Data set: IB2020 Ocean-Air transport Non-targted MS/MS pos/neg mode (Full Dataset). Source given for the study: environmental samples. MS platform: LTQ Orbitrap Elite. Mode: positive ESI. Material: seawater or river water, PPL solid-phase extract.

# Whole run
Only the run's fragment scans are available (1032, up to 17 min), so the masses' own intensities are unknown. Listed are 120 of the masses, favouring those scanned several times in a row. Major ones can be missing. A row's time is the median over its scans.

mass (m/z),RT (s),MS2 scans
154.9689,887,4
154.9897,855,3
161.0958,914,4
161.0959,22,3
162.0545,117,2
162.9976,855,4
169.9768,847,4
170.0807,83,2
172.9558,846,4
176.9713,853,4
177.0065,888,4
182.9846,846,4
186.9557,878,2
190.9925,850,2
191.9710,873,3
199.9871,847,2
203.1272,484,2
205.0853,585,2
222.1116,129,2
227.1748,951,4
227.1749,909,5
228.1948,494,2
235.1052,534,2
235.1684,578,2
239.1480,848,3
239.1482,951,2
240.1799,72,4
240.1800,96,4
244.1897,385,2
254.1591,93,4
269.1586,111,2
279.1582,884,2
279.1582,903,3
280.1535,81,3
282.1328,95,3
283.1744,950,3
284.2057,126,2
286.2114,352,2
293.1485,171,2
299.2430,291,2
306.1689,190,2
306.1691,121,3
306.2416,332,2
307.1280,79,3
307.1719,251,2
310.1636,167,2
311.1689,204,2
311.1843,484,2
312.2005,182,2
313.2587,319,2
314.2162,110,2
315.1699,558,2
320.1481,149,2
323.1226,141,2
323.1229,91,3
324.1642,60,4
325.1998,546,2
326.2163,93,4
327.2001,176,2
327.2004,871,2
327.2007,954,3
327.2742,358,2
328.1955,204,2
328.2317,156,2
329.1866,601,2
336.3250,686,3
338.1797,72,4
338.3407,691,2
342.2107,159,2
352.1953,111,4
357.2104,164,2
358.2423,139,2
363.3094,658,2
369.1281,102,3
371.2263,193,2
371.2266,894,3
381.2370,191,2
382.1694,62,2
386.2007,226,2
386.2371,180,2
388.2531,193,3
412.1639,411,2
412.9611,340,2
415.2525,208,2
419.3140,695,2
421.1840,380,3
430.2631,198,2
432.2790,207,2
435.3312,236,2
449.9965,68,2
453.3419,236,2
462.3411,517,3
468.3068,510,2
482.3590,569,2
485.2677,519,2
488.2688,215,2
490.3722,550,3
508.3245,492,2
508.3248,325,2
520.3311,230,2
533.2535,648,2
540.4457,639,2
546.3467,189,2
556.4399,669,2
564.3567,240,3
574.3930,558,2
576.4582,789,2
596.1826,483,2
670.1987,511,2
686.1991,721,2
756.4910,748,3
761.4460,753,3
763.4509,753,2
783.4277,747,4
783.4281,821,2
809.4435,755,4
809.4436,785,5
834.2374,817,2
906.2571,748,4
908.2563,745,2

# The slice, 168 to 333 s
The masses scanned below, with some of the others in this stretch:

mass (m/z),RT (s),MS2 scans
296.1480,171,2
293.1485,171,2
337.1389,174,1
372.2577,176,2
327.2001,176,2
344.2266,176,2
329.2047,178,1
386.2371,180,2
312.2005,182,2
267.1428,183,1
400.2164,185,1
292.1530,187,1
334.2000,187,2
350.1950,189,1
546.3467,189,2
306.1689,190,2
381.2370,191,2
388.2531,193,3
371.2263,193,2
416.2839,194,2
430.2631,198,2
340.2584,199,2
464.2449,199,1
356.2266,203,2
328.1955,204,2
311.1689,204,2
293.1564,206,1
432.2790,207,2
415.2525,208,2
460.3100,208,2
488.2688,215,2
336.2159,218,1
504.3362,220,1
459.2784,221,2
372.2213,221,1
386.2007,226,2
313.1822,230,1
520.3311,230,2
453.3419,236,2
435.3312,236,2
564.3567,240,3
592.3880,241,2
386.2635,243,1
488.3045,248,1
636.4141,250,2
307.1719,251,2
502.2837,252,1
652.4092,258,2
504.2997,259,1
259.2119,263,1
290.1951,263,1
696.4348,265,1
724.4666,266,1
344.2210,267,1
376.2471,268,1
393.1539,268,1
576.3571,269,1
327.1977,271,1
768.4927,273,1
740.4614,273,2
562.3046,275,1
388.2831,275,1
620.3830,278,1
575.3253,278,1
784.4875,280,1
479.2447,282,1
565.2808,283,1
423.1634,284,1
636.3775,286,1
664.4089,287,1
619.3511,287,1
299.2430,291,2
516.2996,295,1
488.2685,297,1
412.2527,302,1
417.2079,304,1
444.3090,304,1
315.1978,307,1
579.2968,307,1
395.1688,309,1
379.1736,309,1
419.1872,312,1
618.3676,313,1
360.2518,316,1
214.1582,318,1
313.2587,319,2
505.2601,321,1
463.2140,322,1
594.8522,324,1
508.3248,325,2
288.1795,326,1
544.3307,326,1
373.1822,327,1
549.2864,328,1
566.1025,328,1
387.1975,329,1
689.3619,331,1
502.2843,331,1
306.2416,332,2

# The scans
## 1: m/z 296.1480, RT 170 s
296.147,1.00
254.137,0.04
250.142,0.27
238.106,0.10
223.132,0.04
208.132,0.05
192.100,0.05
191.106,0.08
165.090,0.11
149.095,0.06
Likely formula C15H21NO5 ([M+H]+, ion C15H22NO5+). Estimated probability 0.94.
Fragment ions: 296.147 precursor; 254.137 C13H20NO4+; 250.142 C14H20NO3+; 238.106 C12H16NO4+; 223.132 C13H19O3+; 208.132 C12H18NO2+; 192.100 C11H14NO2+; 191.106 C12H15O2+; 165.090 C10H13O2+; 149.095 C10H13O+

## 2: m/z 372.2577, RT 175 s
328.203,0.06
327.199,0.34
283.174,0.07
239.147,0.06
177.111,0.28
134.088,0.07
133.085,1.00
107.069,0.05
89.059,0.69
Likely formula C16H34O8 ([M+NH4]+, ion C16H38NO8+). Estimated probability 0.98.
Fragment ions: 327.199 C14H31O8+; 283.174 C12H27O7+; 239.147 C10H23O6+; 177.111 C8H17O4+; 133.085 C6H13O3+; 107.069 C4H11O3+; 89.059 C4H9O2+

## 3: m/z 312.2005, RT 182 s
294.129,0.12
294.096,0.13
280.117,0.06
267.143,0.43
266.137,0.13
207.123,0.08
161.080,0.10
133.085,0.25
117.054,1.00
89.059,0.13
Likely formula C13H26O7 ([M+NH4]+, ion C13H30NO7+). A better scan would help confirm this. Estimated probability 0.85.
Possible structures for C13H26O7 [M+NH4]+ (probability): CCOCCOCCOCCOCCOCC(=O)OC: 0.11; CCOC(=O)CCOCCOCCOCCOCCO: 0.07; not listed: 0.82
Fragment ions: 267.143 C11H23O7+; 161.080 C7H13O4+; 133.085 C6H13O3+; 117.054 C5H9O3+; 89.059 C4H9O2+

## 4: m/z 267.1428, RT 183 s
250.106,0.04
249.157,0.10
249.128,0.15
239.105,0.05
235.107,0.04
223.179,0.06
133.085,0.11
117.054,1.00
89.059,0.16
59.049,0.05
Fragments with one fitting formula: 133.085 C6H13O3+, 117.054 C5H9O3+, 89.059 C4H9O2+. Possible markers: 89.059 (polyethylene glycol unit). Ranked ion formulas (unconfirmed): C11H23O7+, score 0.37.

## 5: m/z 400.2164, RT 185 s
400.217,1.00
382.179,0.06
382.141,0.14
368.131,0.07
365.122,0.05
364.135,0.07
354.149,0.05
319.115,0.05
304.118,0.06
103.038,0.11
Fragments with one fitting formula: 103.038 C4H7O3+.

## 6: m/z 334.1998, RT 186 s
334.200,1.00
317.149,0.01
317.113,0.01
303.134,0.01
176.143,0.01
Ion formula C19H28NO4+; adduct and structure open. A better scan would help confirm this.

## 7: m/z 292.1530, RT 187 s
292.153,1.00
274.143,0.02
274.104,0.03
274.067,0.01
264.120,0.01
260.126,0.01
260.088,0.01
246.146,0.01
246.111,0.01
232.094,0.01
Tentative composition C16H22NO4+. The call may need more than this one scan.

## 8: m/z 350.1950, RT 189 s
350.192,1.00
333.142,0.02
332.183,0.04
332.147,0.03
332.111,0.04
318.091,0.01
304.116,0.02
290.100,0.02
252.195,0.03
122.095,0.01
Mass differences fit H2O to 332.183. Fragments with one fitting formula: 122.095 C8H12N+.

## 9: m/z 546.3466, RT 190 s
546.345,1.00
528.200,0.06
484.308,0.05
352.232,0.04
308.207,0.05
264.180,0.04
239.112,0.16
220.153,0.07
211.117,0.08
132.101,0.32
Likely formula C24H51NO12 ([M+H]+, ion C24H52NO12+). Estimated probability 0.77.
Possible structures for C24H51NO12 [M+H]+ (probability): NCCOCCOCCOCCOCCOCCOCCOCCOCCOCCOCCOCCO: 0.12; OCCOCCNCCOCCOCCOCCOCCOCCOCCOCCOCCOCCO (in silico): 0.05; not listed: 0.83
Fragment ions: 546.345 precursor; 484.308 C22H46NO10+; 220.153 C10H22NO4+; 211.117 C8H19O6+; 132.101 C6H14NO2+

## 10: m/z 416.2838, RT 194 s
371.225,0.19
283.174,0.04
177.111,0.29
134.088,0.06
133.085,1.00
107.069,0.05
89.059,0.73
Likely formula C18H38O9 ([M+NH4]+, ion C18H42NO9+). Estimated probability 0.84.
Possible structures for C18H38O9 [M+NH4]+ (probability): 3,6,9,12,15,18,21,24-octaoxahexacosan-1-ol, CCOCCOCCOCCOCCOCCOCCOCCOCCO: 0.41; not listed: 0.59
Fragment ions: 371.225 C16H35O9+; 283.174 C12H27O7+; 177.111 C8H17O4+; 133.085 C6H13O3+; 107.069 C4H11O3+; 89.059 C4H9O2+

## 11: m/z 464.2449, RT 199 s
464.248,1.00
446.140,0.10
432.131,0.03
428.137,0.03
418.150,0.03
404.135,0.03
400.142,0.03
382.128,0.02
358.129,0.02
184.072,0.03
No annotation.

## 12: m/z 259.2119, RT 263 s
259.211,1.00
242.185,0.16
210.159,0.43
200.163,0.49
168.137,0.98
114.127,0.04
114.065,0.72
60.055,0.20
Likely formula C12H26N4O2 ([M+H]+, ion C12H27N4O2+). Estimated probability 0.80.
Fragment ions: 259.211 precursor; 242.185 C12H24N3O2+; 210.159 C11H20N3O+; 200.163 C11H22NO2+; 168.137 C10H18NO+; 114.127 C7H16N+; 114.065 C4H8N3O+

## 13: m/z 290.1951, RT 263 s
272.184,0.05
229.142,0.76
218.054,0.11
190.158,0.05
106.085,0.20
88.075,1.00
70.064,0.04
Likely formula C14H27NO5 ([M+H]+, ion C14H28NO5+). Estimated probability 0.95.
Possible structures for C14H27NO5 [M+H]+ (probability): O=C(O)CCCCCCCCC(=O)OCCNCCO (in silico): 0.11; not listed: 0.89
Fragment ions: 272.184 C14H26NO4+; 229.142 C12H21O4+; 190.158 C13H20N+; 106.085 C4H12NO2+; 88.075 C4H10NO+; 70.064 C4H8N+

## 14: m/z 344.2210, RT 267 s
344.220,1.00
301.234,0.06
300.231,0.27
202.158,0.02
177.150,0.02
Ion formula C21H30NO3+; adduct and structure open. Estimated probability 1.00.
Fragment ions: 344.220 precursor; 300.231 C20H30NO+; 202.158 C14H20N+

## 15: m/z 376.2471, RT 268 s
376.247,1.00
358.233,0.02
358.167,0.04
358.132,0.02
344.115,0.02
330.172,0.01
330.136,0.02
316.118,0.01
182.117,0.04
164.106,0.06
Ion formula C22H34NO4+; adduct and structure open. A better scan would help confirm this.

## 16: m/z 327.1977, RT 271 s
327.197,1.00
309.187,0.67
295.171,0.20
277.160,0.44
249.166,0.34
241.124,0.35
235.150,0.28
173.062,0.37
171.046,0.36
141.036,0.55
Ion formula C18H31O3S+; adduct and structure open. Estimated probability 0.97.
Fragment ions: 327.197 precursor; 309.187 C18H29O2S+; 295.171 C17H27O2S+; 277.160 C17H25OS+; 249.166 C16H25S+; 241.124 C13H21O2S+; 235.150 C15H23S+; 173.062 C8H13O2S+; 171.046 C8H11O2S+; 141.036 C7H9OS+

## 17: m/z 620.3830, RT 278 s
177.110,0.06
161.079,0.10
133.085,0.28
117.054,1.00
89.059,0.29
Likely formula C27H54O14 ([M+NH4]+, ion C27H58NO14+). Estimated probability 0.98.
Possible structures for C27H54O14 [M+NH4]+ (probability): CCOCCOCCOCCOCCOCCOCCOCCOCCOCCOCCOCCOCC(=O)OC: 0.42; not listed: 0.58
Fragment ions: 177.110 C8H17O4+; 161.079 C7H13O4+; 133.085 C6H13O3+; 117.054 C5H9O3+; 89.059 C4H9O2+

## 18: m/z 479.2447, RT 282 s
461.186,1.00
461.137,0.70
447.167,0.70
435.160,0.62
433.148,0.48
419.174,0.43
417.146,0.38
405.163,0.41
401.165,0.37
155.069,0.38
Fragments with one fitting formula: 155.069 C8H11O3+.

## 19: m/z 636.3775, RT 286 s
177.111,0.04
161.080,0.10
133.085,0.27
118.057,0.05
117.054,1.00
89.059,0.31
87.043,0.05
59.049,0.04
[M+NH4]+ of C27H54O15, probably COC(=O)COCCOCCOCCOCCOCCOCCOCCOCCOCCOCCOCCOCCO. Estimated probability 0.74.
Possible structures for C27H54O15 [M+NH4]+ (probability): COC(=O)COCCOCCOCCOCCOCCOCCOCCOCCOCCOCCOCCOCCO: 0.74; O=C(O)CCOCCOCCOCCOCCOCCOCCOCCOCCOCCOCCOCCOCCO: 0.06; not listed: 0.20
Fragment ions: 177.111 C8H17O4+ (piece *CCOCCOCCOCCO); 161.080 C7H13O4+; 133.085 C6H13O3+ (piece *CCOCCOCCO); 117.054 C5H9O3+; 89.059 C4H9O2+ (piece *CCOCCO); 87.043 C4H7O2+; 59.049 C3H7O+

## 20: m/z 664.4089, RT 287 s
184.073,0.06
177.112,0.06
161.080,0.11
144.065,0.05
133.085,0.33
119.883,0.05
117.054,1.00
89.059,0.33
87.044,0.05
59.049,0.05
Likely formula C29H58O15 ([M+NH4]+, ion C29H62NO15+). Estimated probability 0.96.
Possible structures for C29H58O15 [M+NH4]+ (probability): CCOCCOCCOCCOCCOCCOCCOCCOCCOCCOCCOCCOCCOCC(=O)OC: 0.17; CCOC(=O)CCOCCOCCOCCOCCOCCOCCOCCOCCOCCOCCOCCOCCO: 0.05; not listed: 0.78
Fragment ions: 161.080 C7H13O4+; 133.085 C6H13O3+; 117.054 C5H9O3+; 89.059 C4H9O2+; 87.044 C4H7O2+; 59.049 C3H7O+

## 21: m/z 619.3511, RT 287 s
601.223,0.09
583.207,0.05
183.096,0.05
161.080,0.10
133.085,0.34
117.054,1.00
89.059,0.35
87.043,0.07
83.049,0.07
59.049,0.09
Elutes with scan 19, and together they fit one molecule, C27H54O15, as [M+NH4]+ there and [M+H]+ here. The ion is then C27H55O15+.
Possible structures for C27H54O15 [M+H]+ (probability): COC(=O)COCCOCCOCCOCCOCCOCCOCCOCCOCCOCCOCCOCCO: 0.46; O=C(O)CCOCCOCCOCCOCCOCCOCCOCCOCCOCCOCCOCCOCCO: 0.15; not listed: 0.39
Fragment ions: 161.080 C7H13O4+; 133.085 C6H13O3+; 117.054 C5H9O3+; 89.059 C4H9O2+; 87.043 C4H7O2+; 83.049 C5H7O+; 59.049 C3H7O+

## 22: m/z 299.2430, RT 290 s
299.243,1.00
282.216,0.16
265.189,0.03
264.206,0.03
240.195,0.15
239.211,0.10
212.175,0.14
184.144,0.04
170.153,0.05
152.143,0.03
Likely formula C15H30N4O2 ([M+H]+, ion C15H31N4O2+). Estimated probability 0.96.
Fragment ions: 299.243 precursor; 282.216 C15H28N3O2+; 264.206 C15H26N3O+; 240.195 C14H26NO2+; 239.211 C14H27N2O+; 212.175 C11H22N3O+; 184.144 C9H18N3O+; 170.153 C10H20NO+; 152.143 C10H18N+

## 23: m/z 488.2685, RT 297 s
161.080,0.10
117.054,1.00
Likely formula C20H38O12 ([M+NH4]+, ion C20H42NO12+). Estimated probability 0.94.
Possible structures for C20H38O12 [M+NH4]+ (probability): COC(=O)COCCOCCOCCOCCOCCOCCOCCOCC(=O)OC: 0.46; O=C(O)CCOCCOCCOCCOCCOCCOCCOCCOCCC(=O)O: 0.08; not listed: 0.46
Fragment ions: 161.080 C7H13O4+; 117.054 C5H9O3+

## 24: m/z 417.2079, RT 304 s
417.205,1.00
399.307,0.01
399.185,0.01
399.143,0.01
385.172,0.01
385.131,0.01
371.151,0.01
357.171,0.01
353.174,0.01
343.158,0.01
Ion formula C18H34NaO9+; adduct and structure open. This ion alone may not settle the call.

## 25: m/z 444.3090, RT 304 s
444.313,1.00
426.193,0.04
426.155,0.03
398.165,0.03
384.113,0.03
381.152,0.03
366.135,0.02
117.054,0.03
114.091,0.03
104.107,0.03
Fragments with one fitting formula: 117.054 C5H9O3+, 104.107 C5H14NO+. Possible markers: 104.107 (choline).

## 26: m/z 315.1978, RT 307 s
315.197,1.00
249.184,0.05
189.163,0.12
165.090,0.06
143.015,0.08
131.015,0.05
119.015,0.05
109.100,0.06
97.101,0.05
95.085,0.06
Level 4: C17H31O3S+.
Fragment ions: 315.197 precursor; 249.184 C16H25O2+; 189.163 C14H21+; 165.090 C10H13O2+; 143.015 C6H7O2S+; 131.015 C5H7O2S+; 119.015 C4H7O2S+; 109.100 C8H13+; 97.101 C7H13+; 95.085 C7H11+

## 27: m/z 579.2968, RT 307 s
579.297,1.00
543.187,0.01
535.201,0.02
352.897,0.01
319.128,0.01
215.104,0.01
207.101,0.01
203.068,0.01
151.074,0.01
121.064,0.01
Tentative composition C25H48NaO13+. This ion alone may not settle the call.

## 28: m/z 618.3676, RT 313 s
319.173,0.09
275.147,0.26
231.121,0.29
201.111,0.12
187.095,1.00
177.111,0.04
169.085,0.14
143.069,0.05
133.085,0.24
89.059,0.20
Likely formula C27H52O14 ([M+NH4]+, ion C27H56NO14+). Estimated probability 0.95.
Possible structures for C27H52O14 [M+NH4]+ (probability): O=C(O)CCCCCC(=O)OCCOCCOCCOCCOCCOCCOCCOCCOCCOCCO (in silico): 0.16; not listed: 0.84
Fragment ions: 319.173 C15H27O7+; 275.147 C13H23O6+; 231.121 C11H19O5+; 201.111 C10H17O4+; 187.095 C9H15O4+; 177.111 C8H17O4+; 169.085 C9H13O3+; 143.069 C7H11O3+; 133.085 C6H13O3+; 89.059 C4H9O2+

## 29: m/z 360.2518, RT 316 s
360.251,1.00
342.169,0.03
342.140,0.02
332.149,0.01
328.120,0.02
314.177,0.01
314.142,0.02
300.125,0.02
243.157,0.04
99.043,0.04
Tentative composition C22H34NO3+. A better scan would help confirm this.

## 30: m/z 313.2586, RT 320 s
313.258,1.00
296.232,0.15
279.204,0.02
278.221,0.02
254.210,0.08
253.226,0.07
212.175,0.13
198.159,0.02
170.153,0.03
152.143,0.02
Likely formula C16H32N4O2 ([M+H]+, ion C16H33N4O2+). Estimated probability 0.93.
Fragment ions: 313.258 precursor; 296.232 C16H30N3O2+; 278.221 C16H28N3O+; 254.210 C15H28NO2+; 253.226 C15H29N2O+; 212.175 C11H22N3O+; 198.159 C10H20N3O+; 170.153 C10H20NO+; 152.143 C10H18N+

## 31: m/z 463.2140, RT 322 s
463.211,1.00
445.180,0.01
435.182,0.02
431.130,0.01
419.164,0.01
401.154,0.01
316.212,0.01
Ion formula C19H36NaO11+; adduct and structure open. This ion alone may not settle the call.

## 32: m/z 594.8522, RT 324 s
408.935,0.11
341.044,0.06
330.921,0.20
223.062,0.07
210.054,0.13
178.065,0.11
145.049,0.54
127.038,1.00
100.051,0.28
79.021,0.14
Fragments with one fitting formula: 145.049 C6H9O4+, 127.038 C6H7O3+.

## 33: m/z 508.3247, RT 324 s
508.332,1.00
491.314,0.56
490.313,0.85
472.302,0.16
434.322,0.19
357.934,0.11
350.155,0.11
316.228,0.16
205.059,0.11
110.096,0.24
Mass differences fit H2O to 490.313, 2 H2O to 472.302, C2H2O3 to 434.322. Fragments with one fitting formula: 110.096 C7H12N+.

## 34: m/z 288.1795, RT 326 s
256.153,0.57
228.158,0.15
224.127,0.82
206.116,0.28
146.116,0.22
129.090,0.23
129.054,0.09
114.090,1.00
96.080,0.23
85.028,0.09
Ion formula C14H26NO5+; adduct and structure open. Estimated probability 0.99.
Fragment ions: 256.153 C13H22NO4+; 228.158 C12H22NO3+; 224.127 C12H18NO3+; 206.116 C12H16NO2+; 146.116 C7H16NO2+; 129.090 C7H13O2+; 129.054 C6H9O3+; 114.090 C6H12NO+; 96.080 C6H10N+; 85.028 C4H5O2+

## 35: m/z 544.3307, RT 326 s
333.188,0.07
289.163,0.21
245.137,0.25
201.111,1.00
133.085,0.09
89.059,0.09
[M+NH4]+ of C24H46O12; best candidate, uncertain: O=C(CCCCCCC(=O)OCCOCCOCCOCCO)OCCOCCOCCOCCO. Estimated probability 0.61.
Possible structures for C24H46O12 [M+NH4]+ (probability): O=C(CCCCCCC(=O)OCCOCCOCCOCCO)OCCOCCOCCOCCO: 0.61; not listed: 0.39
Fragment ions: 289.163 C14H25O6+; 245.137 C12H21O5+; 201.111 C10H17O4+; 133.085 C6H13O3+; 89.059 C4H9O2+

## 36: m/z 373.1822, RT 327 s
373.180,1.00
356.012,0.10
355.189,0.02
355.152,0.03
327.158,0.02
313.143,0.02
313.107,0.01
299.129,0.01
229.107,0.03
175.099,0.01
Reads as metal adduct ion. Estimated probability 0.61.

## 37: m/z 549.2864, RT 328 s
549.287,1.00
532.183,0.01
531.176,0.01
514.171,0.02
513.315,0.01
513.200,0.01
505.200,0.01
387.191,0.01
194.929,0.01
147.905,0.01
Comes out with scan 35, and the two masses fit one molecule, C24H46O12, as [M+NH4]+ there and [M+Na]+ here. The ion is then C24H46NaO12+.

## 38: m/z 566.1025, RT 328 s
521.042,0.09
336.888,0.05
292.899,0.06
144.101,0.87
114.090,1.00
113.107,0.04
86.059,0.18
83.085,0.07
Fragments with one fitting formula: 144.101 C7H14NO2+, 114.090 C6H12NO+, 86.059 C4H8NO+, 83.085 C6H11+.

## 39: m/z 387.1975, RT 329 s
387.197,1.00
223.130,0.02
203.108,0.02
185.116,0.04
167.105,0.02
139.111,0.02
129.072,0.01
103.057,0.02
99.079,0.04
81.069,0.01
Likely formula C17H32O8 ([M+Na]+, ion C17H32NaO8+). This ion alone may not settle the call. Estimated probability 0.88.
Fragment ions: 387.197 precursor; 185.116 C10H17O3+; 167.105 C10H15O2+; 139.111 C9H15O+; 99.079 C6H11O+; 81.069 C6H9+

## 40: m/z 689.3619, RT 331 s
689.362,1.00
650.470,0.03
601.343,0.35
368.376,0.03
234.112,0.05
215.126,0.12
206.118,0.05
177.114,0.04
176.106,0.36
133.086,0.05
No confident match or formula.

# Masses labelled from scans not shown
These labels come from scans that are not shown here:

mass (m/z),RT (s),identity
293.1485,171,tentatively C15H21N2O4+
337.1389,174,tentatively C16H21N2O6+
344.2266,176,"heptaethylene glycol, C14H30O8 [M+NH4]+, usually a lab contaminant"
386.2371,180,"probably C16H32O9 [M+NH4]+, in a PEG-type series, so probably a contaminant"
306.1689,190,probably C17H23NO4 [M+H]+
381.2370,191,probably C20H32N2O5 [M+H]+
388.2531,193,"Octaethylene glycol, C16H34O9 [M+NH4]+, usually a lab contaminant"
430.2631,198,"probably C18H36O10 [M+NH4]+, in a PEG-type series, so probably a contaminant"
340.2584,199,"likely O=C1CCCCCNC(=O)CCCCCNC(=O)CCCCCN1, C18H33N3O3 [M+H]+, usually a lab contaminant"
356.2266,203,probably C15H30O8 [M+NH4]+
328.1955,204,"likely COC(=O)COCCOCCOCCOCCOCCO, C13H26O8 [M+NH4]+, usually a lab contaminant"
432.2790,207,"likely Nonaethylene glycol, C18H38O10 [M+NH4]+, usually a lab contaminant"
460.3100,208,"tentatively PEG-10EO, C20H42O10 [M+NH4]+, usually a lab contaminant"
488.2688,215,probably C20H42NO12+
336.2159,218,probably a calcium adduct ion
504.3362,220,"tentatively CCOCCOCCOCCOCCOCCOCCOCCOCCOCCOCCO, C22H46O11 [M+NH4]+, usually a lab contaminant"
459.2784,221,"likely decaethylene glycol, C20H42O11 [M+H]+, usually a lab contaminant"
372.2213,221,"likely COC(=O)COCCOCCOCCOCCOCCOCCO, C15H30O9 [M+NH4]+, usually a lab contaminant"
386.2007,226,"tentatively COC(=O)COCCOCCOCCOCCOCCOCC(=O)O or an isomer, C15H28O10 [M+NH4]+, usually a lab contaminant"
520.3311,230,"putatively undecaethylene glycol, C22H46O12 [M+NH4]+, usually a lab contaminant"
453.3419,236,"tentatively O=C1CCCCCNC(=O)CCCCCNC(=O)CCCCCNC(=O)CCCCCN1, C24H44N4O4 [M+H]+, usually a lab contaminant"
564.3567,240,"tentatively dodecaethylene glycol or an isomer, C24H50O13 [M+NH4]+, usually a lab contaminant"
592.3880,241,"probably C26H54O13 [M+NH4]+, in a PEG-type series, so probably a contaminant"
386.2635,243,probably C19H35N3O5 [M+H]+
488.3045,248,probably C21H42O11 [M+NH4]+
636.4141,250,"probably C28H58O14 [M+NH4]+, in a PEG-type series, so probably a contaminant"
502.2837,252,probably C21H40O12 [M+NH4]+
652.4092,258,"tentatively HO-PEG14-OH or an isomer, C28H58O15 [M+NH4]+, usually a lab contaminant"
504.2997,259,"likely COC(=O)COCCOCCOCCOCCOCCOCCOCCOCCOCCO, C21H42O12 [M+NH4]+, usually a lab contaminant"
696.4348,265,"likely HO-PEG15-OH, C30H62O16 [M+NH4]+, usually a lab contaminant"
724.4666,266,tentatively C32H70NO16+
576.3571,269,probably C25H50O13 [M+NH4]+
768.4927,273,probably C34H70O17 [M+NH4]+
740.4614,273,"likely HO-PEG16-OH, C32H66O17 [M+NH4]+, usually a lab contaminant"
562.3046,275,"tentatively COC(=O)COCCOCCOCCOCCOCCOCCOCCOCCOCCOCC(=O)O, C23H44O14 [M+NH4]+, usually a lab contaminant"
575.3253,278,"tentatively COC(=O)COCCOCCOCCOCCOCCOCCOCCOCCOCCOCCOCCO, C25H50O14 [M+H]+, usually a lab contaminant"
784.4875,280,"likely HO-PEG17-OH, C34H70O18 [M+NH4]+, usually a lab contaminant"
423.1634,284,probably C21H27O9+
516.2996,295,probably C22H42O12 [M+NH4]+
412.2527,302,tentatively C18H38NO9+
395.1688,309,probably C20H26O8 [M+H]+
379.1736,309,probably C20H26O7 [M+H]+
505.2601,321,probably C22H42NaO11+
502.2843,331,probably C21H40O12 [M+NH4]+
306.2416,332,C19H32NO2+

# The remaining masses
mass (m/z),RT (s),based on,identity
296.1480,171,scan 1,probably C15H21NO5 [M+H]+
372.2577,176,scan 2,"probably C16H34O8 [M+NH4]+, in a PEG-type series, so probably a contaminant"
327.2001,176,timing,"probably [M+H]+ of the molecule that gives 344.2266 (heptaethylene glycol), usually a lab contaminant"
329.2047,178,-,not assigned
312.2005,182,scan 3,probably C13H26O7 [M+NH4]+
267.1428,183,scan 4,not assigned
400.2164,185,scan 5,not assigned
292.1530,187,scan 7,tentatively C16H22NO4+
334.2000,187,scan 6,probably C19H28NO4+
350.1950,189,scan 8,not assigned
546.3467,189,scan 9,probably C24H51NO12 [M+H]+
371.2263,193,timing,"probably [M+H]+ of the molecule that gives 388.2531 (Octaethylene glycol), usually a lab contaminant"
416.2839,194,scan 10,"probably C18H38O9 [M+NH4]+, in a PEG-type series, so probably a contaminant"
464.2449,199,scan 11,not assigned
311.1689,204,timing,"probably [M+H]+ of the molecule that gives 328.1955 (likely COC(=O)COCCOCCOCCOCCOCCO), usually a lab contaminant"
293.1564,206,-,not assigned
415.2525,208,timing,"probably [M+H]+ of the molecule that gives 432.2790 (likely Nonaethylene glycol), usually a lab contaminant"
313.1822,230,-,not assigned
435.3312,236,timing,"probably [M+H-H2O]+ of the molecule that gives 453.3419 (tentatively O=C1CCCCCNC(=O)CCCCCNC(=O)CCCCCNC(=O)CCCCCN1), usually a lab contaminant"
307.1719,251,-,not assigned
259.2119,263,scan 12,probably C12H26N4O2 [M+H]+
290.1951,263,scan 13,probably C14H27NO5 [M+H]+
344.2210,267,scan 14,C21H30NO3+
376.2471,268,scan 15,probably C22H34NO4+
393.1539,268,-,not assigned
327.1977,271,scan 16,C18H31O3S+
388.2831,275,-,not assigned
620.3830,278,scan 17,probably C27H54O14 [M+NH4]+
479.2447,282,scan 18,not assigned
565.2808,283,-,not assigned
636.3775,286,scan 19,"likely COC(=O)COCCOCCOCCOCCOCCOCCOCCOCCOCCOCCOCCOCCO, C27H54O15 [M+NH4]+, usually a lab contaminant"
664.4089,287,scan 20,probably C29H58O15 [M+NH4]+
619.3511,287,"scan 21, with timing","probably [M+H]+ of the molecule that gives 636.3775 (C27H54O15), usually a lab contaminant"
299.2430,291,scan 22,probably C15H30N4O2 [M+H]+
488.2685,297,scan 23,probably C20H38O12 [M+NH4]+
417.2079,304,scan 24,probably C18H34NaO9+
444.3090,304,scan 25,not assigned
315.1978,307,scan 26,C17H31O3S+
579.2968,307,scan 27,tentatively C25H48NaO13+
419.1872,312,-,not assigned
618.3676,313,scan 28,probably C27H52O14 [M+NH4]+
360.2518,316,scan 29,tentatively C22H34NO3+
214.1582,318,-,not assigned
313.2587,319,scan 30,probably C16H32N4O2 [M+H]+
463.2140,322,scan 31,probably C19H36NaO11+
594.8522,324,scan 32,not assigned
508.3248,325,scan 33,not assigned
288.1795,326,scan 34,C14H26NO5+
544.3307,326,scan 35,"tentatively O=C(CCCCCCC(=O)OCCOCCOCCOCCO)OCCOCCOCCOCCO, C24H46O12 [M+NH4]+, usually a lab contaminant"
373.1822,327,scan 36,probably a metal adduct ion
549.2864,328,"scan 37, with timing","probably [M+Na]+ of the molecule that gives 544.3307 (tentatively O=C(CCCCCCC(=O)OCCOCCOCCOCCO)OCCOCCOCCOCCO), usually a lab contaminant"
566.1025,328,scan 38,not assigned
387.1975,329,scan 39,probably C17H32O8 [M+Na]+
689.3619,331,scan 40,not assigned

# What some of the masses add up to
- At 176 s, 2 masses probably come from one molecule, heptaethylene glycol (C14H30O8), usually a lab contaminant: 344.2266 [M+NH4]+ and 327.2001 [M+H]+.
- At 193 s, 2 masses probably come from one molecule, Octaethylene glycol (C16H34O9), usually a lab contaminant: 388.2531 [M+NH4]+ and 371.2263 [M+H]+.
- At 204 s, 2 masses probably come from one molecule, likely COC(=O)COCCOCCOCCOCCOCCO (C13H26O8), usually a lab contaminant: 328.1955 [M+NH4]+ and 311.1689 [M+H]+.
- At 207 s, 2 masses probably come from one molecule, likely Nonaethylene glycol (C18H38O10), usually a lab contaminant: 432.2790 [M+NH4]+ and 415.2525 [M+H]+.
- At 236 s, 2 masses probably come from one molecule, tentatively O=C1CCCCCNC(=O)CCCCCNC(=O)CCCCCNC(=O)CCCCCN1 (C24H44N4O4), usually a lab contaminant: 453.3419 [M+H]+ and 435.3312 [M+H-H2O]+.
- At 286 s, 2 masses probably come from one molecule, likely COC(=O)COCCOCCOCCOCCOCCOCCOCCOCCOCCOCCOCCOCCO (C27H54O15), usually a lab contaminant: 636.3775 [M+NH4]+ and 619.3511 [M+H]+.
- At 326 s, 2 masses probably come from one molecule, tentatively O=C(CCCCCCC(=O)OCCOCCOCCOCCO)OCCOCCOCCOCCO (C24H46O12), usually a lab contaminant: 544.3307 [M+NH4]+ and 549.2864 [M+Na]+.